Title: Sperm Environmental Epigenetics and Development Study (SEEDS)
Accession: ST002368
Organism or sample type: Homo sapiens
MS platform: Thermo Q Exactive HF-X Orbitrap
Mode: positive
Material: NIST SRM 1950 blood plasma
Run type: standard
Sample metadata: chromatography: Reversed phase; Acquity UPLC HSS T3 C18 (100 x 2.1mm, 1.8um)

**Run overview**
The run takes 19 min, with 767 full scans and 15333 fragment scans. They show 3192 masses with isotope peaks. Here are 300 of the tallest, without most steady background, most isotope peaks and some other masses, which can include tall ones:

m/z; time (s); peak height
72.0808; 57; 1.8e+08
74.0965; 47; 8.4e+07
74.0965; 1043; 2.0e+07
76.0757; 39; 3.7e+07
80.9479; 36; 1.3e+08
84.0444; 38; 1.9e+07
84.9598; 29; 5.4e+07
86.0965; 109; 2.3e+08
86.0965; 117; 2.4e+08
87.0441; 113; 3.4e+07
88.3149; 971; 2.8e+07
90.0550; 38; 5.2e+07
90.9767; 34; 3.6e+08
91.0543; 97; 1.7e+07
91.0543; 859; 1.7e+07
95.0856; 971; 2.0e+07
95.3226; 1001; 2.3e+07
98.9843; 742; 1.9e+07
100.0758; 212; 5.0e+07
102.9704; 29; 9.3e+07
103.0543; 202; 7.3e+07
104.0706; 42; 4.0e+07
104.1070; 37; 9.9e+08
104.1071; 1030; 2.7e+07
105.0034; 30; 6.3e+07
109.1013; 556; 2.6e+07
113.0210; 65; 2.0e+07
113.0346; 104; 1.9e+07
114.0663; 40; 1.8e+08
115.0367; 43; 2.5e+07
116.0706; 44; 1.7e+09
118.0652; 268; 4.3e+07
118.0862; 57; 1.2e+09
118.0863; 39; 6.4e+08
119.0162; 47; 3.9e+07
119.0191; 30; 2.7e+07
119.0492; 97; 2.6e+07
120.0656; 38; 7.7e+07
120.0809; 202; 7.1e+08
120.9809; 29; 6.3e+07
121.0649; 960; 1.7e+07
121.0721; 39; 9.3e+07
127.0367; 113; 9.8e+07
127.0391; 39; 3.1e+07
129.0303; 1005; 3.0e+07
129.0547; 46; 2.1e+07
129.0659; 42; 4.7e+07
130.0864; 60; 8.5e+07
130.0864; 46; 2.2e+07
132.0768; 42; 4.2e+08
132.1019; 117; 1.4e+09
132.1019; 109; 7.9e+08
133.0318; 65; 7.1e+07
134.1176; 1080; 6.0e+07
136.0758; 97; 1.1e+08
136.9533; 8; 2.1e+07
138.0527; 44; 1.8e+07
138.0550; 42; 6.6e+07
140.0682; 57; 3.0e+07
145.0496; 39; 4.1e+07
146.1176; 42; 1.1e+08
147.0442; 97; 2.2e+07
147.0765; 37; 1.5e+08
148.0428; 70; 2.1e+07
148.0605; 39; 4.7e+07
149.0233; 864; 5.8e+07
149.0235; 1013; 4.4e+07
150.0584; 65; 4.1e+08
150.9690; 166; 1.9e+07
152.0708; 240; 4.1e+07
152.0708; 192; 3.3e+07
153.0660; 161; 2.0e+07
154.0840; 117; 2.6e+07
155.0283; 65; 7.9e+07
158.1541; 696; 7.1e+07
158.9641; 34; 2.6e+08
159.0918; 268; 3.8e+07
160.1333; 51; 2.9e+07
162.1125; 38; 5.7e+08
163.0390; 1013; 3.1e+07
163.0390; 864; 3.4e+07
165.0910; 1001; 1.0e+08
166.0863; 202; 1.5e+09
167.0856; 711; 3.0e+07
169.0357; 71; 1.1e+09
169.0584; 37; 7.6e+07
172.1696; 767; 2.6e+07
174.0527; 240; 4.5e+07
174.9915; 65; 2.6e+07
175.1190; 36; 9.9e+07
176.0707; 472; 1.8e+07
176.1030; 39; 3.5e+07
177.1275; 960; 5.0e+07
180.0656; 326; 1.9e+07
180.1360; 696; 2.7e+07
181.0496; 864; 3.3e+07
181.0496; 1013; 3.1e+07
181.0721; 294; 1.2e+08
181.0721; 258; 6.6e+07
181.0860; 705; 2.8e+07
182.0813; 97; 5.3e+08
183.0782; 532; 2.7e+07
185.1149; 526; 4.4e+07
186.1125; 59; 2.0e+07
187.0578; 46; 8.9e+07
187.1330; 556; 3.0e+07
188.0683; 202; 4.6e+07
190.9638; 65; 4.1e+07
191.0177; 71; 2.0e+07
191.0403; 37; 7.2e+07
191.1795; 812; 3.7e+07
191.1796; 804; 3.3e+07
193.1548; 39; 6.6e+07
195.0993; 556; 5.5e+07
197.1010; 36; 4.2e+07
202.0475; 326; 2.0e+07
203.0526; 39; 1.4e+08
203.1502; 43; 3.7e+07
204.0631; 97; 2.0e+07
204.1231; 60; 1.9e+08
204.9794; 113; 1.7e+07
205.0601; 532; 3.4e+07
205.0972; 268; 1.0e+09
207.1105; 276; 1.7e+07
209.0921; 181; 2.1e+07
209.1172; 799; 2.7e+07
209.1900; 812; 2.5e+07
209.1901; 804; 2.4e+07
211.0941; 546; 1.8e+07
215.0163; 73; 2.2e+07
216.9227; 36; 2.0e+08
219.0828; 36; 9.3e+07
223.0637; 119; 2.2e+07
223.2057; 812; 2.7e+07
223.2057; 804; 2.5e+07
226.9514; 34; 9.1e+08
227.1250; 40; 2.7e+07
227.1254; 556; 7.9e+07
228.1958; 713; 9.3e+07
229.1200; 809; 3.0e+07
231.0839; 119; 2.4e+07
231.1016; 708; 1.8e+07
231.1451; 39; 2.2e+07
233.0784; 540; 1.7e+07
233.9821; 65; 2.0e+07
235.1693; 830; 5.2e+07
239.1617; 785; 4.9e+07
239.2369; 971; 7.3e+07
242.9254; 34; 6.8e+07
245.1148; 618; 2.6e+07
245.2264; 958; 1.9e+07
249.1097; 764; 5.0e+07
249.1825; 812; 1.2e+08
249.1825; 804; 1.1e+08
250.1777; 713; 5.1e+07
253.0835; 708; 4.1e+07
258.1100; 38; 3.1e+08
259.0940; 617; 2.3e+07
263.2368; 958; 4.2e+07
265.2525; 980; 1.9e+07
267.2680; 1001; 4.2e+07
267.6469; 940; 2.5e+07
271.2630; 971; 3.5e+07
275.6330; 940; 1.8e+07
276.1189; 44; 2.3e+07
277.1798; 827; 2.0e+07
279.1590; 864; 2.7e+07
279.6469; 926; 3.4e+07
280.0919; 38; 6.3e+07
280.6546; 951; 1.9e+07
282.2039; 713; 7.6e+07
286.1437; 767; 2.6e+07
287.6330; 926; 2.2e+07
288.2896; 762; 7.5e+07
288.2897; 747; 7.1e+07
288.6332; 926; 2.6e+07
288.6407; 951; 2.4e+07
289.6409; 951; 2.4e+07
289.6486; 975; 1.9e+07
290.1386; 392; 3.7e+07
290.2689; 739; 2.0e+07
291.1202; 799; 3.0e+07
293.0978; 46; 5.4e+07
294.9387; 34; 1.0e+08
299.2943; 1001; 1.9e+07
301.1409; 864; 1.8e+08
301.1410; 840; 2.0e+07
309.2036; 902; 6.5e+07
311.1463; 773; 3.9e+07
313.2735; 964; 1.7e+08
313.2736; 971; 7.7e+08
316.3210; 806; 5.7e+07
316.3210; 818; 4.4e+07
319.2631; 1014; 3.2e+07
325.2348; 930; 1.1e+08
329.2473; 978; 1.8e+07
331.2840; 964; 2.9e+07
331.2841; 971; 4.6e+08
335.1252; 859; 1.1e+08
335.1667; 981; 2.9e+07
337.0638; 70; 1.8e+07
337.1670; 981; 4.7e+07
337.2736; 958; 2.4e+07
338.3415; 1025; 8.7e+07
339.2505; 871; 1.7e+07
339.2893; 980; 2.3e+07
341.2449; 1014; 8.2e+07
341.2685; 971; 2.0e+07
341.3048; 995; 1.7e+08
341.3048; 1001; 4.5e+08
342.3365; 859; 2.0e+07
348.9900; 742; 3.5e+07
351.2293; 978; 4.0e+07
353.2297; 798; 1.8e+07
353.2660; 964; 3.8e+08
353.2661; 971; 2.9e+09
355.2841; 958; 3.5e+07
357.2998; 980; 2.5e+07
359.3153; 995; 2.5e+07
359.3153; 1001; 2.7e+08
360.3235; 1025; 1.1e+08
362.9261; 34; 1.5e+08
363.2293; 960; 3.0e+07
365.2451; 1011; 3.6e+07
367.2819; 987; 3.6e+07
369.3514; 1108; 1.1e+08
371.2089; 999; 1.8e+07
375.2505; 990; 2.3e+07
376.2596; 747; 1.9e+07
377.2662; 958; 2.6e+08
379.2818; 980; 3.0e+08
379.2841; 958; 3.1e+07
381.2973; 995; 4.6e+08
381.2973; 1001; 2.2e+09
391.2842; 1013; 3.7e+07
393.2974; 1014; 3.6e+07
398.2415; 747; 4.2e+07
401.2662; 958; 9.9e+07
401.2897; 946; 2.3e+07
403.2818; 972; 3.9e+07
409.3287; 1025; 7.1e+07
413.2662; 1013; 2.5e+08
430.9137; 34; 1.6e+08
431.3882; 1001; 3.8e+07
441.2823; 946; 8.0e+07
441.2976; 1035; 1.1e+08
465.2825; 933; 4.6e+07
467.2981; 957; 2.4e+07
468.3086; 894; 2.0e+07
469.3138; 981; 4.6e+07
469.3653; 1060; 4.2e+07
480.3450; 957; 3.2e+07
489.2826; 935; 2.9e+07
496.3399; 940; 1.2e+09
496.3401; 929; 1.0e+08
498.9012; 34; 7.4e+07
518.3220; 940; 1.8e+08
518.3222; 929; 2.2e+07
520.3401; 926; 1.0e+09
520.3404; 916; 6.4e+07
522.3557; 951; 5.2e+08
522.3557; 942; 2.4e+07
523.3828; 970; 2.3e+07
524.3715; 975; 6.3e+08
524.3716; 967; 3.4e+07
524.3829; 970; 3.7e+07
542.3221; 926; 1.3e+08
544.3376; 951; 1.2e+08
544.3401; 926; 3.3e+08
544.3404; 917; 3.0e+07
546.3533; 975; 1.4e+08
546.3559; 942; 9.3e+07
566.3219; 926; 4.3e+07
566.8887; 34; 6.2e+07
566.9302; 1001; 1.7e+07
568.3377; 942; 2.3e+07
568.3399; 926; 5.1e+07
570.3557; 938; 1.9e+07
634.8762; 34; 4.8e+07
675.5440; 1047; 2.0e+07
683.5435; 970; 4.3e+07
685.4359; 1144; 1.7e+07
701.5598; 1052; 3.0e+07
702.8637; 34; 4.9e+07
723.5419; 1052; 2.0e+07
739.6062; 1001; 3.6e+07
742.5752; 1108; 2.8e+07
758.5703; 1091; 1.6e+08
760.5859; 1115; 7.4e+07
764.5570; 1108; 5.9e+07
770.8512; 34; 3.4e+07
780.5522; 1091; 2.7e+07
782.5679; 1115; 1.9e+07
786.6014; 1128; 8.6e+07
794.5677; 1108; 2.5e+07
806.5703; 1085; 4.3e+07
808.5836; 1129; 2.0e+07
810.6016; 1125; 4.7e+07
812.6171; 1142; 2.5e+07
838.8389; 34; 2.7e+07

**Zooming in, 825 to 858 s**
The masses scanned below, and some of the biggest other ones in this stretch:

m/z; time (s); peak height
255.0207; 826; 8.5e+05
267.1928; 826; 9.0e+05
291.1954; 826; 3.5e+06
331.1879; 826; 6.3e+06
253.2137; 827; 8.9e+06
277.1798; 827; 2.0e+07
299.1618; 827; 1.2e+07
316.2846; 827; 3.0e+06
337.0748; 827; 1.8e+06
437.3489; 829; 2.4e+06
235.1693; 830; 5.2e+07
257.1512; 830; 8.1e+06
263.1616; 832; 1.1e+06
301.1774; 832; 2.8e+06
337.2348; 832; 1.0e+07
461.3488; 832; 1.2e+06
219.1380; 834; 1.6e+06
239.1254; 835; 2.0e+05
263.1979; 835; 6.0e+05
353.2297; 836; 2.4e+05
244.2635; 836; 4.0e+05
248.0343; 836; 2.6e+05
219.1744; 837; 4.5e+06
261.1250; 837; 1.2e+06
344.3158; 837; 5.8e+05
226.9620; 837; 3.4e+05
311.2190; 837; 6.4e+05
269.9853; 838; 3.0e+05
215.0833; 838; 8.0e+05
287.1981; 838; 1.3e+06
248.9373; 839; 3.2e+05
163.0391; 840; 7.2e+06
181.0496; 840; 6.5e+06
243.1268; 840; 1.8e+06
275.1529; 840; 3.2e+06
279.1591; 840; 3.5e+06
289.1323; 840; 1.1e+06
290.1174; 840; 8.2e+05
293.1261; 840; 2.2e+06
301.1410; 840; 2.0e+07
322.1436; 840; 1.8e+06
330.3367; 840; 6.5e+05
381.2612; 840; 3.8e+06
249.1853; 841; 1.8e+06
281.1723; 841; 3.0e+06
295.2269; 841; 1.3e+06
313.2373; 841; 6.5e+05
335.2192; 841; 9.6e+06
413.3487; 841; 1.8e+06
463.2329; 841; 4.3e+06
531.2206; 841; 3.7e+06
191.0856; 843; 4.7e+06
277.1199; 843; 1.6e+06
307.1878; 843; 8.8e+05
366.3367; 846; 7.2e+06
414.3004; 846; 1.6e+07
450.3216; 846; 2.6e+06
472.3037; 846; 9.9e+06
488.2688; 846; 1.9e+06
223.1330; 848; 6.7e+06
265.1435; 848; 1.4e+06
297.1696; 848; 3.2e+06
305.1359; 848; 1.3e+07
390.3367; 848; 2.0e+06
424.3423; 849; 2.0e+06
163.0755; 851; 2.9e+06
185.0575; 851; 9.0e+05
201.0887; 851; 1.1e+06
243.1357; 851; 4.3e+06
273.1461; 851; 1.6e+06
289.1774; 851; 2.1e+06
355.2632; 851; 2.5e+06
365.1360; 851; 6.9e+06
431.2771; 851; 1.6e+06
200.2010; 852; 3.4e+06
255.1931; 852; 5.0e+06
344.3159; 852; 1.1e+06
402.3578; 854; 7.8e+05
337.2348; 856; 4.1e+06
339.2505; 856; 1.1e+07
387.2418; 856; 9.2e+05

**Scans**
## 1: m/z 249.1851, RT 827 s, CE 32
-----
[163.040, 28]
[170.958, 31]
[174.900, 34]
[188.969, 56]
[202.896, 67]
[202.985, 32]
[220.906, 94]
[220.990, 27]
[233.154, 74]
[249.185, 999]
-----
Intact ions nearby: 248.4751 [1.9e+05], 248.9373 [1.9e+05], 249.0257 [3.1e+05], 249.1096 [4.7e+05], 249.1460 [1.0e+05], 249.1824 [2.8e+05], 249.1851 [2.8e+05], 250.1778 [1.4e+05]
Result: Composition C16H25O2+; not identified further. A better scan would help confirm this. The spectrum may be mixed.

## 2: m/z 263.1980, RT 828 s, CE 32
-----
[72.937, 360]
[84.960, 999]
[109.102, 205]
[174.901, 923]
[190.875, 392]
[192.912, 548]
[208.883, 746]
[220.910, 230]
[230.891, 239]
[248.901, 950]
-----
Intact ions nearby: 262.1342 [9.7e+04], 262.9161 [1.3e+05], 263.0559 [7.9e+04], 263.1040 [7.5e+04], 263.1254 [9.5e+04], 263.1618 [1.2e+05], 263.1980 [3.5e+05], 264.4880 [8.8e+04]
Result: Reads as inorganic or metal-containing ion. The spectrum may be mixed.

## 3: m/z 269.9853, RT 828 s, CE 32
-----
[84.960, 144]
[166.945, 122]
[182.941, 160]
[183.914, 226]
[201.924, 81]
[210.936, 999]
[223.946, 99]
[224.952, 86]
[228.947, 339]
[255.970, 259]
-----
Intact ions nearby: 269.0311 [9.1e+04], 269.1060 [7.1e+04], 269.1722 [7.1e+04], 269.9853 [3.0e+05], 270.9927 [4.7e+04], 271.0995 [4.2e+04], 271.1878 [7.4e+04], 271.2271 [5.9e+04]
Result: Reads as inorganic or metal-containing ion.

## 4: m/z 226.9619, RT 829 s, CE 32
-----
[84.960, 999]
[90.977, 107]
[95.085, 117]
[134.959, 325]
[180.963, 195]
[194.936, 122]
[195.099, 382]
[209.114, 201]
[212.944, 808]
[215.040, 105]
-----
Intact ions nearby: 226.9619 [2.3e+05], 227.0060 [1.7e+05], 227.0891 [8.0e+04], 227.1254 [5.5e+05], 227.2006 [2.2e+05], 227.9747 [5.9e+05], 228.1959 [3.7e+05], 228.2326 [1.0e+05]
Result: No confident match or formula. The spectrum may be mixed.

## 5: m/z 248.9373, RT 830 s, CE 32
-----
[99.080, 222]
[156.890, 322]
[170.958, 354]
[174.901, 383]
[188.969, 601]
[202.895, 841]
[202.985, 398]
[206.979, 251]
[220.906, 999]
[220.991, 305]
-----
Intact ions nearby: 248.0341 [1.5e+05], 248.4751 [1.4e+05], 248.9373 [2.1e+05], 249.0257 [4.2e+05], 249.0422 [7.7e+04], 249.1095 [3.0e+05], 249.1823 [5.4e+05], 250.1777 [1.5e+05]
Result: Reads as inorganic or metal-containing ion. The spectrum may be mixed.

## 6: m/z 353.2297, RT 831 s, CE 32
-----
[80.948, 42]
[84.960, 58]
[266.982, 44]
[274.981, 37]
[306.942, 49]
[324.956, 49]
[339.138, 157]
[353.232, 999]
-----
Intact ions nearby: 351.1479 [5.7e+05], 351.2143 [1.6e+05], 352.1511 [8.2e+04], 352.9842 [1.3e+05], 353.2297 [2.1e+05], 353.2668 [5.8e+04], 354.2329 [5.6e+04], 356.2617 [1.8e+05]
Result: Ion formula probably C18H34NaO5+. This ion alone may not settle the call.

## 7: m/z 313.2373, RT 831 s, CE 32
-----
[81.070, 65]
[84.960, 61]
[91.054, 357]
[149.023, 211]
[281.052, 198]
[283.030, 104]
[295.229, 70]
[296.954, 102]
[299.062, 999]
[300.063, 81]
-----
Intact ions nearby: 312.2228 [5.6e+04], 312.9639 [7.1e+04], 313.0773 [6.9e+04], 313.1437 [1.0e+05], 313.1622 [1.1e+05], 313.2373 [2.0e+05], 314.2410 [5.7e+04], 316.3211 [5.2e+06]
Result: Fragments with one fitting formula: 91.054 C7H7+, 81.070 C6H9+. Often a marker: 91.054 (benzyl or tropylium); isomers are possible. The spectrum may be mixed.

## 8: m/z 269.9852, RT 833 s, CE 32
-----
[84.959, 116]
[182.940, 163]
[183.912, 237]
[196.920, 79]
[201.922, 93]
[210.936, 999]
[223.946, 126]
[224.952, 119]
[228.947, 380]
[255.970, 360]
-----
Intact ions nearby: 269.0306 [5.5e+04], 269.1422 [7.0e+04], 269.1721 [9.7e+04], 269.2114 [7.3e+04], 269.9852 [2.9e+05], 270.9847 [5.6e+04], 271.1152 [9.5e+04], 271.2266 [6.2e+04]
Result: Reads as inorganic or metal-containing ion.

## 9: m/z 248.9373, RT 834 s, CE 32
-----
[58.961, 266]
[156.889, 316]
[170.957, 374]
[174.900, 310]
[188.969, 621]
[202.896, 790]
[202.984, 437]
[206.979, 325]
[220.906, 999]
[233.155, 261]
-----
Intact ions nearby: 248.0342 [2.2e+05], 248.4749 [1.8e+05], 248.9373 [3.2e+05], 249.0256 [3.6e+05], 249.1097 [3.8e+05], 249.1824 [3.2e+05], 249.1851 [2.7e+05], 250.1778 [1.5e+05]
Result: Reads as inorganic or metal-containing ion. The spectrum may be mixed.

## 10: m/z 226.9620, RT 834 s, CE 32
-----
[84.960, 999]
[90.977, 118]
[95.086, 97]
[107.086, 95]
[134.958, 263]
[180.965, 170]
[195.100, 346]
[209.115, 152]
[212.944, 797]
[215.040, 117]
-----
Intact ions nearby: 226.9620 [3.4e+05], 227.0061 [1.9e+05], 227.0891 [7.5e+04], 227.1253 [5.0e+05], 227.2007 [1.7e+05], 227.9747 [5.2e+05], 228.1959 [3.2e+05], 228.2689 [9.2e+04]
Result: No confident match or formula. The spectrum may be mixed.

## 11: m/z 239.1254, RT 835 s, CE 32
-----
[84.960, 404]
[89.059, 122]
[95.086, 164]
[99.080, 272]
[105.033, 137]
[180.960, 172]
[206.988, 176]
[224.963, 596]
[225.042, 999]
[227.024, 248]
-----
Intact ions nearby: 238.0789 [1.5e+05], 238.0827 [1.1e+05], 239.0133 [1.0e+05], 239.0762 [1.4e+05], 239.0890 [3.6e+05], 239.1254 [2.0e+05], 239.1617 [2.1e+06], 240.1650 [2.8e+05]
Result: Reads as metal adduct ion. The spectrum may be mixed.

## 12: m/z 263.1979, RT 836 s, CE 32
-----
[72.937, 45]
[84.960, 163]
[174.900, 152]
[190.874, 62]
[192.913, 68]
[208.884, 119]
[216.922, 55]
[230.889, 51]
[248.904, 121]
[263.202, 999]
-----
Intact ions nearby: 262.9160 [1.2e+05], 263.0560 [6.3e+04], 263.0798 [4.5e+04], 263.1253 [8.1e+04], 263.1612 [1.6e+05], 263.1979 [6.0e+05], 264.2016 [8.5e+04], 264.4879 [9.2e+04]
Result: Reads as inorganic or metal-containing ion.

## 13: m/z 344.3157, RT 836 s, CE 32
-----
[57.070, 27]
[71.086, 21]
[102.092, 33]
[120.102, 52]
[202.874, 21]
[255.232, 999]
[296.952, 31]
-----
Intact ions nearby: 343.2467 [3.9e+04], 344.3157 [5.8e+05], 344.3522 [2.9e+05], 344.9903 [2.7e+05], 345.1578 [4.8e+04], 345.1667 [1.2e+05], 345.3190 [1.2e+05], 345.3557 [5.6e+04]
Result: Composition C20H42NO3+; not identified further.
Peak formulas, by exact mass:
- 120.102: C5H14NO2+
- 255.232: C16H31O2+ loss of C4H11NO

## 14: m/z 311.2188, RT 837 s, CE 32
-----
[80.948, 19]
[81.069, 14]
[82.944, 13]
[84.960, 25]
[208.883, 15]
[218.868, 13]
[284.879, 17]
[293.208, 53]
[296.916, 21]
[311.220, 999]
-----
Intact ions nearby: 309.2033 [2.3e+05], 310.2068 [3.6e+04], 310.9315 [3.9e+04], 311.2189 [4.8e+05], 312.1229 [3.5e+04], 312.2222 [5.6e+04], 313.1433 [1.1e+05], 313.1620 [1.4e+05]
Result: Neutral losses: H2O to 293.208.

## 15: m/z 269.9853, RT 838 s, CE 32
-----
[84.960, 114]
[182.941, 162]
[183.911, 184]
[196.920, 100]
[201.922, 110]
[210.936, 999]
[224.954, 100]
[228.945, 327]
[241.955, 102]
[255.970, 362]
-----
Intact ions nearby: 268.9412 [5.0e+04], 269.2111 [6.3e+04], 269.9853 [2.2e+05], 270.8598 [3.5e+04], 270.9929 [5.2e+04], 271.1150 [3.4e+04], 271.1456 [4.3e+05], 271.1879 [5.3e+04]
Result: Reads as inorganic or metal-containing ion.

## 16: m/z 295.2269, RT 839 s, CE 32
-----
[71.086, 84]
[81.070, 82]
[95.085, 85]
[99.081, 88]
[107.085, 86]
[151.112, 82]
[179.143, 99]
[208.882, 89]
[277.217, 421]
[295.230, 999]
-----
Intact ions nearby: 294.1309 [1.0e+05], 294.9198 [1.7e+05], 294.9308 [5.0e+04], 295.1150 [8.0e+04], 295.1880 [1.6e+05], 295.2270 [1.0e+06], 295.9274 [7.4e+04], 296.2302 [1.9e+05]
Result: C18H30O3, [M+H]+: FA 18:3;O or an isomer (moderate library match). Only the carbons, unsaturation and extra oxygens of the chain are known. Belongs to fatty acid.
Peak formulas, by exact mass:
- 71.086: C5H11+
- 81.070: C6H9+
- 95.085: C7H11+
- 99.081: C6H11O+
- 107.085: C8H11+
- 151.112: C10H15O+
- 179.143: C12H19O+
- 277.217: C18H29O2+ loss of H2O
- 295.230: C18H31O3+ (precursor)

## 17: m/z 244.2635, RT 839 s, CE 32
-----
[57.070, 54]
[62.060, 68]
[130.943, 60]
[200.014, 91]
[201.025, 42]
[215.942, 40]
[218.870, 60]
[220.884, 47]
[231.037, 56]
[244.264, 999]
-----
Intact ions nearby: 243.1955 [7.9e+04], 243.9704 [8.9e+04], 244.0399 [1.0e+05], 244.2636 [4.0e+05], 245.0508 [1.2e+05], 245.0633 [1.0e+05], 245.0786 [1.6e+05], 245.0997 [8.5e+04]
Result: Ion C15H34NO+, likely [M+H]+ of C15H33NO; structure open. The spectrum may be mixed.

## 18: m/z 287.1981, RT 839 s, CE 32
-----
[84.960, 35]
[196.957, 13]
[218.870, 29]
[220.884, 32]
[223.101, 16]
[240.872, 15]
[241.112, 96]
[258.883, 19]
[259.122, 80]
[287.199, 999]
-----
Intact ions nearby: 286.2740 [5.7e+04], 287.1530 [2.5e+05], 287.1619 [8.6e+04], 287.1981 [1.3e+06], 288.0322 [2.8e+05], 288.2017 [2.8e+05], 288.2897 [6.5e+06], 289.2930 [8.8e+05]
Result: Reads as inorganic or metal-containing ion. A better scan would help confirm this.

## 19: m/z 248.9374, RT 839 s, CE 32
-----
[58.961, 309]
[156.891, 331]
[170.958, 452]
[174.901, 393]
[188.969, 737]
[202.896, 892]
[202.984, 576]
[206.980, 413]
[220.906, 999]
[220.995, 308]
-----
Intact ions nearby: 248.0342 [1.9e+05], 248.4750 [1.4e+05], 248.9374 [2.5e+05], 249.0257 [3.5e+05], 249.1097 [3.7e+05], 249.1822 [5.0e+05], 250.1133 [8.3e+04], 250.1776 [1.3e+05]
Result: Reads as inorganic or metal-containing ion. The spectrum may be mixed.

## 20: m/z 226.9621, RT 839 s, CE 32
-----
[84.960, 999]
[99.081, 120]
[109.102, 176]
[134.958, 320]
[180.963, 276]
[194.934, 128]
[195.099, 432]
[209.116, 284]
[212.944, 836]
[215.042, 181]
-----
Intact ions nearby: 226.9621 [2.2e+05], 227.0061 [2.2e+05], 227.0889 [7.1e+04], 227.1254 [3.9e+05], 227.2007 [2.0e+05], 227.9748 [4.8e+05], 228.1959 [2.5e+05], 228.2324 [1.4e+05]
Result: Unassigned. The spectrum may be mixed.

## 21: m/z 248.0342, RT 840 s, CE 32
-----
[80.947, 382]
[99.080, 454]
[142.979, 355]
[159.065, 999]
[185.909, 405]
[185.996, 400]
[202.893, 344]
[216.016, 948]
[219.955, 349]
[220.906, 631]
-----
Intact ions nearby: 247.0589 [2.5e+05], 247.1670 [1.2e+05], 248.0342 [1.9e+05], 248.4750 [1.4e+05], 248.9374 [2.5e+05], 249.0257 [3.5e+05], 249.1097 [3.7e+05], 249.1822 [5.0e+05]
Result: Reads as inorganic or metal-containing ion. The spectrum may be mixed.

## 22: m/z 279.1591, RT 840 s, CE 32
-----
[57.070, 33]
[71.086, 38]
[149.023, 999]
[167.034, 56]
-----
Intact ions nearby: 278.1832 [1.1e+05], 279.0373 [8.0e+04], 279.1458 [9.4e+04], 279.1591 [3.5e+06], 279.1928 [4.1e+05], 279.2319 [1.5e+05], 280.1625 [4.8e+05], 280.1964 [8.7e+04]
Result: Tentatively MEHP, CCCCC(CC)COC(=O)c1ccccc1C(=O)O or a related isomer (C16H22O4, [M+H]+). Class: Benzene and substituted derivatives.
Peak formulas, by exact mass:
- 149.023: C8H5O3+
- 167.034: C8H7O4+
Structure candidates for C16H22O4 [M+H]+, most likely first:
- MEHP, CCCCC(CC)COC(=O)c1ccccc1C(=O)O, p=0.33
- Octyl hydrogen phthalate, CCCCCCCCOC(=O)c1ccccc1C(=O)O, p=0.04
- something else, p=0.63

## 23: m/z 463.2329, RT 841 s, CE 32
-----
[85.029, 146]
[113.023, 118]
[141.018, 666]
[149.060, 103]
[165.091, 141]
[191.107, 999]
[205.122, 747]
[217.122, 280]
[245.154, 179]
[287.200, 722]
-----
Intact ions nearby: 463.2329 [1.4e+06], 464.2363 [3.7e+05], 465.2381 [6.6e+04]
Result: Composition C25H35O8+; not identified further.
Peak formulas, by exact mass:
- 85.029: C4H5O2+
- 113.023: C5H5O3+
- 141.018: C6H5O4+
- 149.060: C9H9O2+
- 165.091: C10H13O2+
- 191.107: C12H15O2+
- 205.122: C13H17O2+
- 217.122: C14H17O2+
- 245.154: C16H21O2+
- 287.200: C19H27O2+

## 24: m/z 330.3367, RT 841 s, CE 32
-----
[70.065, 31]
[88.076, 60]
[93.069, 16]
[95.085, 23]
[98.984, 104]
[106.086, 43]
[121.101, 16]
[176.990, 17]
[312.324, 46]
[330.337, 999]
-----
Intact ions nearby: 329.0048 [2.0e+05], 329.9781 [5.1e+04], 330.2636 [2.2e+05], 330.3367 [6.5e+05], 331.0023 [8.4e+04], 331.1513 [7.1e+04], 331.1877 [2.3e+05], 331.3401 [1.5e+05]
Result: Composition C20H44NO2+; not identified further. Class: Fatty Acyls.
Peak formulas, by exact mass:
- 93.069: C7H9+
- 95.085: C7H11+
- 121.101: C9H13+
- 330.337: C20H44NO2+ (precursor)

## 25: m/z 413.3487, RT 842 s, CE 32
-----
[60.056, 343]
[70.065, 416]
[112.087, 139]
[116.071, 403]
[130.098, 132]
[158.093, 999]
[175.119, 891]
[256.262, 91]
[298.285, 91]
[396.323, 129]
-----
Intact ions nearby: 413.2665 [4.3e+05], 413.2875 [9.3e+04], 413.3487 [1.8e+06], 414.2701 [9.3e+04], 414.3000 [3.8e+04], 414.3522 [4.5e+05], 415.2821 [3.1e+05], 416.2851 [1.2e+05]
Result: C16:0 N-Acyl Arginine, C22H44N4O3, [M+H]+, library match (level 2). SMILES CCCCCCCCCCCCCCCC(=O)NC(CCCN=C(N)N)C(=O)O Branching and double-bond position are not determined by this spectrum.
Peak formulas, by exact mass:
- 70.065: C4H8N+
- 112.087: C5H10N3+
- 116.071: C5H10NO2+
- 130.098: C5H12N3O+
- 158.093: C6H12N3O2+
- 175.119: C6H15N4O2+
- 396.323: C22H42N3O3+ loss of NH3

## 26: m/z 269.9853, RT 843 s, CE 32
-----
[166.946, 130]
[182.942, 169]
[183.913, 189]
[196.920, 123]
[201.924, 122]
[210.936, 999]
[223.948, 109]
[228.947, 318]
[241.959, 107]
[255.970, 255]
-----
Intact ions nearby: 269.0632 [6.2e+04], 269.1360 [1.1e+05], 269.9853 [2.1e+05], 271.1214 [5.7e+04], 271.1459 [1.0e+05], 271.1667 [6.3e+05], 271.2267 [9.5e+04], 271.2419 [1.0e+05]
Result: Reads as inorganic or metal-containing ion.

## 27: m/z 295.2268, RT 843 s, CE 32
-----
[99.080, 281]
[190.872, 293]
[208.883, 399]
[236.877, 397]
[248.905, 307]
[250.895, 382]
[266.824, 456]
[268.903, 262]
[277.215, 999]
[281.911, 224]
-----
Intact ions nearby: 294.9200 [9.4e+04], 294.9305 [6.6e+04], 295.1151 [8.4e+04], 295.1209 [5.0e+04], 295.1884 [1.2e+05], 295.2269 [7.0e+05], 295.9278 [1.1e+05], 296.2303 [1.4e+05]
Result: Neutral losses: H2O to 277.215. Fragments with one fitting formula: 99.080 C6H11O+.

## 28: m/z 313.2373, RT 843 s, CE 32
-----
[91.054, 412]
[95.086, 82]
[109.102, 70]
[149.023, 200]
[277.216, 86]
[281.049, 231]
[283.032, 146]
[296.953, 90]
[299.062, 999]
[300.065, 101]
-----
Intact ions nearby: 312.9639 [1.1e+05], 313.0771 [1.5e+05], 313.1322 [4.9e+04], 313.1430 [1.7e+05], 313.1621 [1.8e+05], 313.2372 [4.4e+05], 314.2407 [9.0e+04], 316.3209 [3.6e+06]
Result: Fragments with one fitting formula: 109.102 C8H13+, 95.086 C7H11+, 91.054 C7H7+. Often a marker: 91.054 (benzyl or tropylium); isomers are possible. The spectrum may be mixed.

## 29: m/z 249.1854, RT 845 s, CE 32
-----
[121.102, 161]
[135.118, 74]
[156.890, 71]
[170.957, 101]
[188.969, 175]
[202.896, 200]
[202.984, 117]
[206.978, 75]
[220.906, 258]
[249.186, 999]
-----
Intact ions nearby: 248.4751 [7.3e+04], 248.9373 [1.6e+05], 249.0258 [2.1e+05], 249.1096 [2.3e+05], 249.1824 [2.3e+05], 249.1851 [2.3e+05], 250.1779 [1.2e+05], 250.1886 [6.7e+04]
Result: Ion formula probably C16H25O2+. The spectrum may be mixed.

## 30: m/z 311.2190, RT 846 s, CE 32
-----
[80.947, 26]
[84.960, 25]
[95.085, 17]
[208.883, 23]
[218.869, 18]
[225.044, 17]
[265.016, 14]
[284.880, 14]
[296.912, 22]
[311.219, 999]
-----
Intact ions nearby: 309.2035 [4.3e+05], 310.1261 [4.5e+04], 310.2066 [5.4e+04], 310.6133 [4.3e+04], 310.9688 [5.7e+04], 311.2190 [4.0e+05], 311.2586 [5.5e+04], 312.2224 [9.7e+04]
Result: Ion formula probably C16H32NaO4+. A better scan would help confirm this.

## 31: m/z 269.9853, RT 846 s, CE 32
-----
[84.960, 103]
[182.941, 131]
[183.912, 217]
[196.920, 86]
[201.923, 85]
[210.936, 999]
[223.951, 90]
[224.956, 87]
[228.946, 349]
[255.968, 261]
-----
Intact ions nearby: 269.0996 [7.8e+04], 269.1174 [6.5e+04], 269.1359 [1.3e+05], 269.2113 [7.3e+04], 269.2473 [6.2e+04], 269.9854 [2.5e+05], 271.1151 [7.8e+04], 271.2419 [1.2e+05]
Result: Reads as inorganic or metal-containing ion.

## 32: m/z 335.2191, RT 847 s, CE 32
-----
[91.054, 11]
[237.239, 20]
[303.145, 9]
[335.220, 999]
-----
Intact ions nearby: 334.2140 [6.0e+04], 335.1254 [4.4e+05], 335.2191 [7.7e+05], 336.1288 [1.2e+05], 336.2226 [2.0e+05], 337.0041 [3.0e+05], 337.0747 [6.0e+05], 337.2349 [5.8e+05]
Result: Ion formula probably C18H32NaO4+. A better scan would help confirm this.

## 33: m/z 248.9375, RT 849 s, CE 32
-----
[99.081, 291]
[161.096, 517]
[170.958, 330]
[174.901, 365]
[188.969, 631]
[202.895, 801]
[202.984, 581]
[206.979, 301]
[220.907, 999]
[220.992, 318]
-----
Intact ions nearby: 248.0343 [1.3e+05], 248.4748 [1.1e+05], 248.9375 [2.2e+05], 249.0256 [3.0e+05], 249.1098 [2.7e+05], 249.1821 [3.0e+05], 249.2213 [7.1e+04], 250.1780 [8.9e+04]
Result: Reads as inorganic or metal-containing ion. The spectrum may be mixed.

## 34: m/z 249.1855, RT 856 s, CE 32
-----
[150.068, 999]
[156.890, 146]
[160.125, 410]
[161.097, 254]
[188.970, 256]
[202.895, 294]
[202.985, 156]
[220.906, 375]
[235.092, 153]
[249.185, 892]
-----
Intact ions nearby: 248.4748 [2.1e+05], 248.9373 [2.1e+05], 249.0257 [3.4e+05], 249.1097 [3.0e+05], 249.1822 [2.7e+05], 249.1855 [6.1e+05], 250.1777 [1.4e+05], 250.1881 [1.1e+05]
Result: Ion formula probably C16H25O2+. A better scan would help confirm this. The spectrum may be mixed.

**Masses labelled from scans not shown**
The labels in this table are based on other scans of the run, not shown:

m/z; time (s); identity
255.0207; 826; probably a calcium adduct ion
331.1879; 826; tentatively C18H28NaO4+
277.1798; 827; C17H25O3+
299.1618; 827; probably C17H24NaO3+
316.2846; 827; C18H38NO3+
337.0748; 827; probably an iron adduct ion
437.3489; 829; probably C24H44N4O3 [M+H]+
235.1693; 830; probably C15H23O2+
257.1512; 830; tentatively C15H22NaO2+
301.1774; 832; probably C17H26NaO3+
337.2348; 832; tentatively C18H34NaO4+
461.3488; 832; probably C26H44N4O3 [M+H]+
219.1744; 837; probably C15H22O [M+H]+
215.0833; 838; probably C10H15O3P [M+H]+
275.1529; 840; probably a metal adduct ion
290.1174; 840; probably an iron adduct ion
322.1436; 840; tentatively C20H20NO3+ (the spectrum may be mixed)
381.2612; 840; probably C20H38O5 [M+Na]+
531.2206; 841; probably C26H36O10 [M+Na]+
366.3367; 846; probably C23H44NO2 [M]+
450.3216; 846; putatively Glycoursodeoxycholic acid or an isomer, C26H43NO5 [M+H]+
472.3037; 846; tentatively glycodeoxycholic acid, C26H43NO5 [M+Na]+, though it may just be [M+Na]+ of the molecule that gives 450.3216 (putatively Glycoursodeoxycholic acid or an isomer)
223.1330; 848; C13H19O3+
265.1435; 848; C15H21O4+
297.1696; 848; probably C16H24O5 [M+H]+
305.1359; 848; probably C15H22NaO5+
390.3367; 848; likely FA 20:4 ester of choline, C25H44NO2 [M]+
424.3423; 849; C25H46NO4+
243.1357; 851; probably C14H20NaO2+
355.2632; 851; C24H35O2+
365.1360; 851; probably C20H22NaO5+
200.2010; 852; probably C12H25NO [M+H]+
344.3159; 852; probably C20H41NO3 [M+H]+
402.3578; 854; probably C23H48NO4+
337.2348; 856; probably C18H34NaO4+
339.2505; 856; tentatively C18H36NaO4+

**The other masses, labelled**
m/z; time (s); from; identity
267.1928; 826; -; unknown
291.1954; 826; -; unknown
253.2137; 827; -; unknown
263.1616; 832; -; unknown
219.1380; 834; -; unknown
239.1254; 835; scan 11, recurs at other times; probably a metal adduct ion (perhaps background, or a peak's tail)
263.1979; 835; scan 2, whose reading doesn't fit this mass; unknown
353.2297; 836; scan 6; tentatively C18H34NaO5+
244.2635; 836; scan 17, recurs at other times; probably C15H33NO [M+H]+ (the spectrum may be mixed) (perhaps background, or a peak's tail)
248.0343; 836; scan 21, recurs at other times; probably an inorganic or metal-containing ion (perhaps background, or a peak's tail)
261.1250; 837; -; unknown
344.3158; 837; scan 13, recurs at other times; C20H42NO3+ (perhaps background, or a peak's tail)
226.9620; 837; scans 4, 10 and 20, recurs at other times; unknown (perhaps background, or a peak's tail)
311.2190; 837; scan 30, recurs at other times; tentatively C16H32NaO4+ (perhaps background, or a peak's tail)
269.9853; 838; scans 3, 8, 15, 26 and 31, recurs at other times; probably an inorganic or metal-containing ion (perhaps background, or a peak's tail)
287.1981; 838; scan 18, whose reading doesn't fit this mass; unknown
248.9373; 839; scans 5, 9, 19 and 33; probably an inorganic or metal-containing ion
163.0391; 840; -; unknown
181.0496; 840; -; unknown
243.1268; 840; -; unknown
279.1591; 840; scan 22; tentatively MEHP or an isomer, C16H22O4 [M+H]+, usually a lab contaminant
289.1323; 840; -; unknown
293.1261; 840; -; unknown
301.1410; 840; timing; probably [M+Na]+ of the molecule that gives 279.1591 (tentatively MEHP or an isomer), usually a lab contaminant
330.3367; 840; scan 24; C20H44NO2+
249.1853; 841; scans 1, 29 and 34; probably C16H25O2+ (the spectrum may be mixed)
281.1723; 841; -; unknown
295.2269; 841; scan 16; tentatively FA 18:3;O or an isomer, C18H30O3 [M+H]+
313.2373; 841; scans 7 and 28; unknown
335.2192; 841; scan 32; tentatively C18H32NaO4+
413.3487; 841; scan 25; putatively C16:0 N-Acyl Arginine or an isomer, C22H44N4O3 [M+H]+
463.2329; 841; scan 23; C25H35O8+
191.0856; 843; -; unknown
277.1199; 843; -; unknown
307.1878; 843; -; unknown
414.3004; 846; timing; probably [M+H-2H2O]+ of the molecule that gives 450.3216 (putatively Glycoursodeoxycholic acid or an isomer)
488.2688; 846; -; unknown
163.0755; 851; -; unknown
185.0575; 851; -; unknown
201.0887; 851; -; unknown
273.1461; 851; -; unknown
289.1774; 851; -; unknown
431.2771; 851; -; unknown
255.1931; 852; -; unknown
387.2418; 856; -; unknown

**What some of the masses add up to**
- At 840 s, 2 masses probably come from one molecule, tentatively MEHP or an isomer (C16H22O4), usually a lab contaminant: 279.1591 [M+H]+ and 301.1410 [M+Na]+.
- At 846 s, 2 masses probably come from one molecule, putatively Glycoursodeoxycholic acid or an isomer (C26H43NO5): 450.3216 [M+H]+ and 414.3004 [M+H-2H2O]+.